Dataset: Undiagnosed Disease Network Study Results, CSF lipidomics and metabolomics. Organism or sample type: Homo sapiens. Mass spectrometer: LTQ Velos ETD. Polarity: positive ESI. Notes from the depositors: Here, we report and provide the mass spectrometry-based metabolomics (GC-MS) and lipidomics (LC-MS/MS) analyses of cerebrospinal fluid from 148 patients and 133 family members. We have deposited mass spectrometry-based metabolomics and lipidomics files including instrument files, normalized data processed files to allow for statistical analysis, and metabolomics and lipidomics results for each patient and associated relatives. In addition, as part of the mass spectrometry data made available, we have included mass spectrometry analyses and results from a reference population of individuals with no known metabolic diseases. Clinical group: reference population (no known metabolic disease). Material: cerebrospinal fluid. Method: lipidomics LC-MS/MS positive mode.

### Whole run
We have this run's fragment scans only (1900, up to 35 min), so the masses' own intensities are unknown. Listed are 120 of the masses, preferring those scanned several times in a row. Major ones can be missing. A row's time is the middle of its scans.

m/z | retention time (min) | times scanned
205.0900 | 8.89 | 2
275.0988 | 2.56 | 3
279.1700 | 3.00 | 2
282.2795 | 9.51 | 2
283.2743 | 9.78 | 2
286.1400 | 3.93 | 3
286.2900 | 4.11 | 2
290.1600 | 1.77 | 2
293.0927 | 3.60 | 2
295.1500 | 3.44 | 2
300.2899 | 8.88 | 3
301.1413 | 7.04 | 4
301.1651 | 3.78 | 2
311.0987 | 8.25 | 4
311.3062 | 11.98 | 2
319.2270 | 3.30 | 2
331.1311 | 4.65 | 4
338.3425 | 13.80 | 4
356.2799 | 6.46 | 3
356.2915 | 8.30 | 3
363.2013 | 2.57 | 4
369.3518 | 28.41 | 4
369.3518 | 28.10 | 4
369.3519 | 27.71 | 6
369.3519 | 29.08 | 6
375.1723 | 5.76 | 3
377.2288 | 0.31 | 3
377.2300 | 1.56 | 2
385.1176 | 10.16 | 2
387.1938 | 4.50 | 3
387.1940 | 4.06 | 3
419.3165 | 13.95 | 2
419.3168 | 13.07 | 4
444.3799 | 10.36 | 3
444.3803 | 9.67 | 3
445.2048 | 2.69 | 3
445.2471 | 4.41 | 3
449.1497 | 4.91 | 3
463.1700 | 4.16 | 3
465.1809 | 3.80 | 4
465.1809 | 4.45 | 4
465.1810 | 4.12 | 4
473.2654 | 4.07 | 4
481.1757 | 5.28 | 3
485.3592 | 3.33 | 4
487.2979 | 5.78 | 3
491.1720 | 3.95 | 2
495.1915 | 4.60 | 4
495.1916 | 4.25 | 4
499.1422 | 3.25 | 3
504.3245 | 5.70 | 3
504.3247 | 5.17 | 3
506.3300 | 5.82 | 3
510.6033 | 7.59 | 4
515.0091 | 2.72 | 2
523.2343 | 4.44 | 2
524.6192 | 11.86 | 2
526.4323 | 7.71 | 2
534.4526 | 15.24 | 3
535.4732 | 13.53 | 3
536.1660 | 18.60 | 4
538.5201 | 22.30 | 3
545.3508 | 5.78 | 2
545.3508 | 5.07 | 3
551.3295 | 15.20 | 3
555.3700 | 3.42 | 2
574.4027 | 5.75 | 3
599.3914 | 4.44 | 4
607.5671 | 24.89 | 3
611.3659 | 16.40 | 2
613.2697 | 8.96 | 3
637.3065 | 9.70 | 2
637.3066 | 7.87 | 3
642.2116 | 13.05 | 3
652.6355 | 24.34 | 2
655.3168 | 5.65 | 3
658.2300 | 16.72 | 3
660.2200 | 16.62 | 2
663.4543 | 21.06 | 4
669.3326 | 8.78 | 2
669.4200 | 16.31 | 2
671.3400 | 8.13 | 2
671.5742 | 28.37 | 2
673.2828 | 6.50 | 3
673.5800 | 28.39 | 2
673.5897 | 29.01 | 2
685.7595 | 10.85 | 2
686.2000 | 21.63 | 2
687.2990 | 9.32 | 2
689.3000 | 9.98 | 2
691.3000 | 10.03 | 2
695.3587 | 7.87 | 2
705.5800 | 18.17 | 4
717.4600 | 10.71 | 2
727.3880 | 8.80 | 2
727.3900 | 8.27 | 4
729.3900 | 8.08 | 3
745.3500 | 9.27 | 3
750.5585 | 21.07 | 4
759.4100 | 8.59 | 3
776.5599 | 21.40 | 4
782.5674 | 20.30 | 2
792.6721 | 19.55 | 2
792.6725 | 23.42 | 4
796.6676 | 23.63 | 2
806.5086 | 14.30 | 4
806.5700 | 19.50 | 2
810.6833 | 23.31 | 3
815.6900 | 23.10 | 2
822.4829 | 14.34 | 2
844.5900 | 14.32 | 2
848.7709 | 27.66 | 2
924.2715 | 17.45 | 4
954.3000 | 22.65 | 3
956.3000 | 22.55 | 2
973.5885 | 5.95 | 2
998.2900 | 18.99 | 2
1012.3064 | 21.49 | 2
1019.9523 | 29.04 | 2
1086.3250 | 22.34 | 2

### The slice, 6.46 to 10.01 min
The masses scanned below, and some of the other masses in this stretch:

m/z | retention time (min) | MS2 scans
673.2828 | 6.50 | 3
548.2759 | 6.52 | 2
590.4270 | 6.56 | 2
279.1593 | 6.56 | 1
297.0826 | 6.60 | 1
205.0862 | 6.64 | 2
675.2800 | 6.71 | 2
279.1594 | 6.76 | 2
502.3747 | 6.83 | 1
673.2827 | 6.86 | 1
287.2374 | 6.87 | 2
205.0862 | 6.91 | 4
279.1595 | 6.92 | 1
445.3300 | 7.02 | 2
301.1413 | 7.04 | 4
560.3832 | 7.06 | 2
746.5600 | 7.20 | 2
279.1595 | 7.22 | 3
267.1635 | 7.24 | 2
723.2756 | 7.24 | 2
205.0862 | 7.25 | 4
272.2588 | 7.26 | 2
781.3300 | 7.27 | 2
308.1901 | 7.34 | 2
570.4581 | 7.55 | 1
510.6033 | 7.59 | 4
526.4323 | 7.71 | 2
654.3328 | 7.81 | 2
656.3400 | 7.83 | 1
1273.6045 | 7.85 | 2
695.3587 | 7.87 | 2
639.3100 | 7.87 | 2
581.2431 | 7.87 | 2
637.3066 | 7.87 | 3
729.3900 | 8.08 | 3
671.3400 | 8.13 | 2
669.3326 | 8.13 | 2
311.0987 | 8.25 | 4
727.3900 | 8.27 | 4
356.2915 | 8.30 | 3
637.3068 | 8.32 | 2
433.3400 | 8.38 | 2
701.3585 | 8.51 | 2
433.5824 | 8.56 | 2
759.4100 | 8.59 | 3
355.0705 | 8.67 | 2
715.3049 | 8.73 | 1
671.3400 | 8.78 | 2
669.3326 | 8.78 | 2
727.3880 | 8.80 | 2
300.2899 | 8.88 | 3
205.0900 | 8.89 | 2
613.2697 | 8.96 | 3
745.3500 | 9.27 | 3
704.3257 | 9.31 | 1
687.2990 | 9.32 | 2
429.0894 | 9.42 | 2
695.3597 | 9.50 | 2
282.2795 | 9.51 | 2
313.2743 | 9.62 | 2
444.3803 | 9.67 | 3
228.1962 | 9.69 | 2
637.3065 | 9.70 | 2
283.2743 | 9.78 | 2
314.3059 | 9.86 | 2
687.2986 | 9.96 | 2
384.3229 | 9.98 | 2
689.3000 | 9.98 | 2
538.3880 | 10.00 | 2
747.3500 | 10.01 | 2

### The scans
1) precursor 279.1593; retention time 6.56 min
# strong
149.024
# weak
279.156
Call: Tentatively Dibutyl phthalate, CCCCOC(=O)c1ccccc1C(=O)OCCCC or a related isomer (C16H22O4, [M+H]+). Likely class: Benzene and substituted derivatives.
Annotated peaks: 149.024 = C8H5O3+

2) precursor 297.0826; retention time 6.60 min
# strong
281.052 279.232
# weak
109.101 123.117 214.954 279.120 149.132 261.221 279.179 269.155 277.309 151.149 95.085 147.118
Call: Likely siloxane background ion. A better scan would help confirm this.

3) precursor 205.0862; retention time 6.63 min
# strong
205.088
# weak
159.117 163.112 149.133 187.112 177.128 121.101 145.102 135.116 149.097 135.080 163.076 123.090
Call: Ion formula probably C12H13O3+. A better scan would help confirm this.

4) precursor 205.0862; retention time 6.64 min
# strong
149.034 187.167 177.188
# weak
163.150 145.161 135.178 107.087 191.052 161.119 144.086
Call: Ion formula probably C12H13O3+. A better scan would help confirm this. Much of the strong signal is not assigned to this ion.

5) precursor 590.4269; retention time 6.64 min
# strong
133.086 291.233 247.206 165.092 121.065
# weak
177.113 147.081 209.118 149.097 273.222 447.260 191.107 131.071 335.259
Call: Tentatively CCCCCCCCCc1ccc(OCCOCCOCCOCCOCCOCCOCCOCCO)cc1 or a related isomer (C31H56O9, [M+NH4]+).
Candidates for C31H56O9 [M+NH4]+, with the chance of each: CCCCCCCCCc1ccc(OCCOCCOCCOCCOCCOCCOCCOCCO)cc1 0.32; CCCCCCC(C)(C)c1ccc(OCCOCCOCCOCCOCCOCCOCCOCCO)cc1 0.06; CCC(C)CCC(CC)c1ccc(OCCOCCOCCOCCOCCOCCOCCOCCO)cc1 0.04; CCCCC(CCCC)c1ccc(OCCOCCOCCOCCOCCOCCOCCOCCO)cc1 0.04; CCCCCC(C)(CC)c1ccc(OCCOCCOCCOCCOCCOCCOCCOCCO)cc1 0.03; none of these 0.51
Annotated peaks: 121.065 = C8H9O+; 131.071 = C6H11O3+; 147.081 = C10H11O+; 149.097 = C10H13O+; 165.092 = C10H13O2+; 191.107 = C12H15O2+; 209.118 = C12H17O3+; 247.206 = C17H27O+; 273.222 = C19H29O+; 291.233 = C19H31O2+; 447.260 = C22H39O9+

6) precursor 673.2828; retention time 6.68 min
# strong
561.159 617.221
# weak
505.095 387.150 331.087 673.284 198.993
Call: Precursor loses C4H8 to 617.221. Candidate ion formulas, none certain: C33H46NaO13+ 0.26.

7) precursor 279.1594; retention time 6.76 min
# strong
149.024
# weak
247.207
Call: C16H23O4+; most likely C16H22O4 as [M+H]+. No structure assigned. Likely class: Benzene and substituted derivatives. A better scan would help confirm this.
Candidates for C16H22O4 [M+H]+, with the chance of each: Dibutyl phthalate, CCCCOC(=O)c1ccccc1C(=O)OCCCC 0.14; Octyl hydrogen phthalate, CCCCCCCCOC(=O)c1ccccc1C(=O)O 0.04; Diisobutyl phthalate, CC(C)COC(=O)c1ccccc1C(=O)OCC(C)C 0.04; none of these 0.78
Annotated peaks: 149.024 = C8H5O3+

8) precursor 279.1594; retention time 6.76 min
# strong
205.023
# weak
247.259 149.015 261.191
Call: Ion formula C16H23O4+; adduct and structure open. A better scan would help confirm this. Much of the strong signal is not assigned to this ion.

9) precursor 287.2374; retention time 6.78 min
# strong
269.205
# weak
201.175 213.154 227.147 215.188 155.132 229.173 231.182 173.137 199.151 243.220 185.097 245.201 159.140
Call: Ion formula C20H31O+; adduct and structure open. A better scan would help confirm this. Much of the strong signal is not assigned to this ion.

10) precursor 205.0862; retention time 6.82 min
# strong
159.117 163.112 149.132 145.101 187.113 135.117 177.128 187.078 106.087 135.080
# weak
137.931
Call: Ion formula probably C12H13O3+. A better scan would help confirm this.

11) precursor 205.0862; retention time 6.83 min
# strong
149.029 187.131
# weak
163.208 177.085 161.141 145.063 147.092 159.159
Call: Ion formula probably C12H13O3+. A better scan would help confirm this. Much of the strong signal is not assigned to this ion.

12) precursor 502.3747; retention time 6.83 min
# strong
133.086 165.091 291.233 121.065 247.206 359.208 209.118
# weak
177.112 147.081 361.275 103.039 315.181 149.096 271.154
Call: Tentatively CCCCCCCCCc1ccc(OCCOCCOCCOCCOCCOCCO)cc1 or a related isomer (C27H48O7, [M+NH4]+).
Candidates for C27H48O7 [M+NH4]+, with the chance of each: CCCCCCCCCc1ccc(OCCOCCOCCOCCOCCOCCO)cc1 0.37; CCCCCCC(C)(C)c1ccc(OCCOCCOCCOCCOCCOCCO)cc1 0.29; CCC(C)CCC(CC)c1ccc(OCCOCCOCCOCCOCCOCCO)cc1 0.04; none of these 0.30
Annotated peaks: 103.039 = C4H7O3+; 121.065 = C8H9O+; 147.081 = C10H11O+; 149.096 = C10H13O+; 165.091 = C10H13O2+; 209.118 = C12H17O3+; 247.206 = C17H27O+; 271.154 = C14H23O5+; 315.181 = C16H27O6+; 359.208 = C18H31O7+

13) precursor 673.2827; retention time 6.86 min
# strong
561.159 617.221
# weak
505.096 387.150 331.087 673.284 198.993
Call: Precursor loses C4H8 to 617.221. Candidate ion formulas, none certain: C33H46NaO13+ 0.26.

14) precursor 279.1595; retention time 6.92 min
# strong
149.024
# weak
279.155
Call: C16H23O4+; most likely C16H22O4 as [M+H]+. No structure assigned. Likely class: Benzene and substituted derivatives.
Candidates for C16H22O4 [M+H]+, with the chance of each: Dibutyl phthalate, CCCCOC(=O)c1ccccc1C(=O)OCCCC 0.34; Diisobutyl phthalate, CC(C)COC(=O)c1ccccc1C(=O)OCC(C)C 0.07; Octyl hydrogen phthalate, CCCCCCCCOC(=O)c1ccccc1C(=O)O 0.06; none of these 0.53
Annotated peaks: 149.024 = C8H5O3+

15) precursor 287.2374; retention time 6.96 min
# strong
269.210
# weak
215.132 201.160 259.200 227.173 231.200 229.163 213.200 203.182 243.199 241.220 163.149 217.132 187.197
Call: Ion formula C20H31O+; adduct and structure open. Another ion of the same compound would help confirm this. Much of the strong signal is not assigned to this ion.

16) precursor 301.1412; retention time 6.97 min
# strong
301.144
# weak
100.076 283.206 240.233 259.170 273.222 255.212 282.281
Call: Ion formula C16H22NaO4+; adduct and structure open. Another ion of the same compound would help confirm this.

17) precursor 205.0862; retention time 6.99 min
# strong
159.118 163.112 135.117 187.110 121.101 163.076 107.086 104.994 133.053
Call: Ion formula probably C12H13O3+. A better scan would help confirm this.

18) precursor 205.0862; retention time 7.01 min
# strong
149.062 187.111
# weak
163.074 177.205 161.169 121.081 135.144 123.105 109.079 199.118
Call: Ion formula probably C12H13O3+. A better scan would help confirm this. Much of the strong signal is not assigned to this ion.

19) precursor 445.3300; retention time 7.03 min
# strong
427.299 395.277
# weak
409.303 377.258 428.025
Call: Ion formula C28H45O4+; adduct and structure open. A better scan would help confirm this. Much of the strong signal is not assigned to this ion.

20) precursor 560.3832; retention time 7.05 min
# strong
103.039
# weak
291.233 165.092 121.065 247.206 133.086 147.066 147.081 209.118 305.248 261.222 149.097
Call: Tentatively CCCCCCCCCc1ccc(OCCOCCOCCOCCOCCOCCOCC(=O)O)cc1 or a related isomer (C29H50O9, [M+NH4]+).
Candidates for C29H50O9 [M+NH4]+, with the chance of each: CCCCCCCCCc1ccc(OCCOCCOCCOCCOCCOCCOCC(=O)O)cc1 0.20; CCC(C)CCC(CC)c1ccc(OCCOCCOCCOCCOCCOCCOCC(=O)O)cc1 0.06; none of these 0.74
Annotated peaks: 103.039 = C4H7O3+; 121.065 = C8H9O+; 133.086 = C6H13O3+; 147.066 = C6H11O4+; 147.081 = C10H11O+; 165.092 = C10H13O2+; 209.118 = C12H17O3+; 247.206 = C17H27O+; 261.222 = C18H29O+; 291.233 = C19H31O2+; 305.248 = C20H33O2+

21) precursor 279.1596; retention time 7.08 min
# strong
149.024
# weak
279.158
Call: Tentatively Dibutyl phthalate, CCCCOC(=O)c1ccccc1C(=O)OCCCC or a related isomer (C16H22O4, [M+H]+).
Annotated peaks: 149.024 = C8H5O3+; 279.158 = C16H23O4+ (precursor)

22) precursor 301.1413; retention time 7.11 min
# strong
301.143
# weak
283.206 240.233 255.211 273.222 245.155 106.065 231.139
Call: Ion formula C16H22NaO4+; adduct and structure open. Another ion of the same compound would help confirm this.

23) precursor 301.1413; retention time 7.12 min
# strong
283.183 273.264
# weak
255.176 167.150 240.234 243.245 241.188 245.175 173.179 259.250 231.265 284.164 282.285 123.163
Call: Ion formula C16H22NaO4+; adduct and structure open. Another ion of the same compound would help confirm this.

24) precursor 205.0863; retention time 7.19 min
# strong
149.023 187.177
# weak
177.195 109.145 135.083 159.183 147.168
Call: Ion formula C12H13O3+; adduct and structure open.
Annotated peaks: 149.023 = C8H5O3+ loss of C4H8

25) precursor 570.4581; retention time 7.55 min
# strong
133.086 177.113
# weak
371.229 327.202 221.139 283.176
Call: C29H64NO9+; most likely C29H60O9 as [M+NH4]+. No structure assigned. Likely class: Organooxygen compounds.
Candidates for C29H60O9 [M+NH4]+, with the chance of each: CCCCCCCCCCCC(C)OCCOCCOCCOCCOCCOCCOCCOCCO 0.27; CCCCCCCCCCCCCOCCOCCOCCOCCOCCOCCOCCOCCO 0.18; none of these 0.55
Annotated peaks: 133.086 = C6H13O3+; 177.113 = C8H17O4+; 221.139 = C10H21O5+; 283.176 = C12H27O7+; 327.202 = C14H31O8+; 371.229 = C16H35O9+

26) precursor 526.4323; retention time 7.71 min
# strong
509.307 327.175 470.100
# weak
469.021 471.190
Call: Ion formula C27H60NO8+; adduct and structure open. A better scan would help confirm this. Much of the strong signal is not assigned to this ion.

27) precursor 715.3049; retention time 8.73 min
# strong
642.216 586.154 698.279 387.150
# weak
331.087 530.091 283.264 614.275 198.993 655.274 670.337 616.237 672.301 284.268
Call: Precursor loses NH3 to 698.279. Candidate ion formulas, none certain: C32H51N4O10S2+ 0.16.

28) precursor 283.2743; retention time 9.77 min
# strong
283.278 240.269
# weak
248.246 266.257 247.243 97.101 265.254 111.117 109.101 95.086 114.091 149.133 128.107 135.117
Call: Precursor loses HNCO to 240.269. Low-mass fragments fit 128.107 C7H14NO+, 114.091 C6H12NO+, 111.117 C8H15+, 109.101 C8H13+, 97.101 C7H13+, 95.086 C7H11+. Candidate ion formulas, none certain: C17H35N2O+ 0.20.

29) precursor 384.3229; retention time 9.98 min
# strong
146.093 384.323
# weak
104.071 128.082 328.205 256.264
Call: C21H42N3O3+; most likely C21H41N3O3 as [M+H]+. No structure assigned.
Candidates for C21H41N3O3 [M+H]+, with the chance of each: CCCCCCCCCCCCCCCC(=O)NC(=N)N(C)CC(=O)OC (in silico) 0.15; none of these 0.85
Annotated peaks: 104.071 = C4H10NO2+; 128.082 = C5H10N3O+; 146.093 = C5H12N3O2+; 384.323 = C21H42N3O3+ (precursor)

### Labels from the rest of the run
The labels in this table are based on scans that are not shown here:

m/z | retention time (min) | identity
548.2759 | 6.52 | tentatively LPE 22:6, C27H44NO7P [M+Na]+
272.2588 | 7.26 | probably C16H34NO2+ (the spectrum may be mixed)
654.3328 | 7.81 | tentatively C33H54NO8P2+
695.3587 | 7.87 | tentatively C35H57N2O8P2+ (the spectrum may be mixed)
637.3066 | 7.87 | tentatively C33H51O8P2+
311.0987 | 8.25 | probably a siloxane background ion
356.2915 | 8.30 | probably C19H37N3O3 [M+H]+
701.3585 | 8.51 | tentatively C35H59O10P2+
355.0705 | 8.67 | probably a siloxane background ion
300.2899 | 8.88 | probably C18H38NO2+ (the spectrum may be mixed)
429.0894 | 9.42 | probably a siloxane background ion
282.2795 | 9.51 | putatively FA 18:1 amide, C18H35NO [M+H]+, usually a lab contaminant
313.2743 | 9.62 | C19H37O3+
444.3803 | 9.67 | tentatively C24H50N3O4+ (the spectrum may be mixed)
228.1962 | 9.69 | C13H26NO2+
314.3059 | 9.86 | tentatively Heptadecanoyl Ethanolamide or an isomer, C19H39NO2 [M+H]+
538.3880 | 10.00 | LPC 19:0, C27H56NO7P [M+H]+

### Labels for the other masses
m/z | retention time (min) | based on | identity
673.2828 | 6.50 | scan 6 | unlabelled
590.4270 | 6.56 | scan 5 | tentatively CCCCCCCCCc1ccc(OCCOCCOCCOCCOCCOCCOCCOCCO)cc1 or an isomer, C31H56O9 [M+NH4]+, usually a lab contaminant
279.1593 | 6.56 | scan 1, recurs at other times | tentatively Dibutyl phthalate or an isomer, C16H22O4 [M+H]+, usually a lab contaminant (perhaps background, or a peak's tail)
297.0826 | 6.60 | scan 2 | probably a siloxane background ion
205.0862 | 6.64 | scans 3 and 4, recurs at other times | tentatively C12H13O3+ (perhaps background, or a peak's tail)
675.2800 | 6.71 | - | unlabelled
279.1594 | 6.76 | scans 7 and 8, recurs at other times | probably C16H22O4 [M+H]+ (perhaps background, or a peak's tail)
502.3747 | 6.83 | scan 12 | tentatively CCCCCCCCCc1ccc(OCCOCCOCCOCCOCCOCCO)cc1 or an isomer, C27H48O7 [M+NH4]+, usually a lab contaminant
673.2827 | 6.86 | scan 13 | unlabelled
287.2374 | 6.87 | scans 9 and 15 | probably C20H31O+ (the spectrum may be mixed)
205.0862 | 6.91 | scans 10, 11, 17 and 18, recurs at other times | tentatively C12H13O3+ (perhaps background, or a peak's tail)
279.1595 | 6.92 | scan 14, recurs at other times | probably C16H22O4 [M+H]+ (perhaps background, or a peak's tail)
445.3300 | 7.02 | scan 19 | probably C28H45O4+ (the spectrum may be mixed)
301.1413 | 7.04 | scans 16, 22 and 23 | probably C16H22NaO4+
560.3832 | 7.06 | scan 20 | tentatively CCCCCCCCCc1ccc(OCCOCCOCCOCCOCCOCCOCC(=O)O)cc1 or an isomer, C29H50O9 [M+NH4]+, usually a lab contaminant
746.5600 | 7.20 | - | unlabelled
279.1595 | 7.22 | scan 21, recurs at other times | tentatively Dibutyl phthalate or an isomer, C16H22O4 [M+H]+, usually a lab contaminant (perhaps background, or a peak's tail)
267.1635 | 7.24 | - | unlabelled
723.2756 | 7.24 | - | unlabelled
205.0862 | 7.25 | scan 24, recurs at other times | C12H13O3+ (perhaps background, or a peak's tail)
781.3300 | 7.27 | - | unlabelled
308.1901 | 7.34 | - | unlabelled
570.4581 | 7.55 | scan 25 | probably C29H60O9 [M+NH4]+
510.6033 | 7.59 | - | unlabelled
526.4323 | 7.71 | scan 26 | probably C27H60NO8+ (the spectrum may be mixed)
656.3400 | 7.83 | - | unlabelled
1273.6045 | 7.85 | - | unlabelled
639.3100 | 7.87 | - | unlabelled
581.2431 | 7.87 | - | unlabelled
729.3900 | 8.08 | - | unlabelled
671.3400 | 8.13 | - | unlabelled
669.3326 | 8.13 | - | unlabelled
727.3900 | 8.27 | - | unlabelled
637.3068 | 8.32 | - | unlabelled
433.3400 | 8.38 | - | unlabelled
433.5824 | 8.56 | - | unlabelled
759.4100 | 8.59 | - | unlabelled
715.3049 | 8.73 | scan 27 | unlabelled
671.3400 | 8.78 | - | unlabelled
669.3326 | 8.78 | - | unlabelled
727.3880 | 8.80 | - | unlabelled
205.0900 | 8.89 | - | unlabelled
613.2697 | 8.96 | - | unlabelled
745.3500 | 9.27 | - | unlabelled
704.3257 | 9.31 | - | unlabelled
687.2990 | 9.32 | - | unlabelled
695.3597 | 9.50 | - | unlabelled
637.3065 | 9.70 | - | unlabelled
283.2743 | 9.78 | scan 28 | unlabelled
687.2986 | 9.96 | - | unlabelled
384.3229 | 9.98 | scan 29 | probably C21H41N3O3 [M+H]+
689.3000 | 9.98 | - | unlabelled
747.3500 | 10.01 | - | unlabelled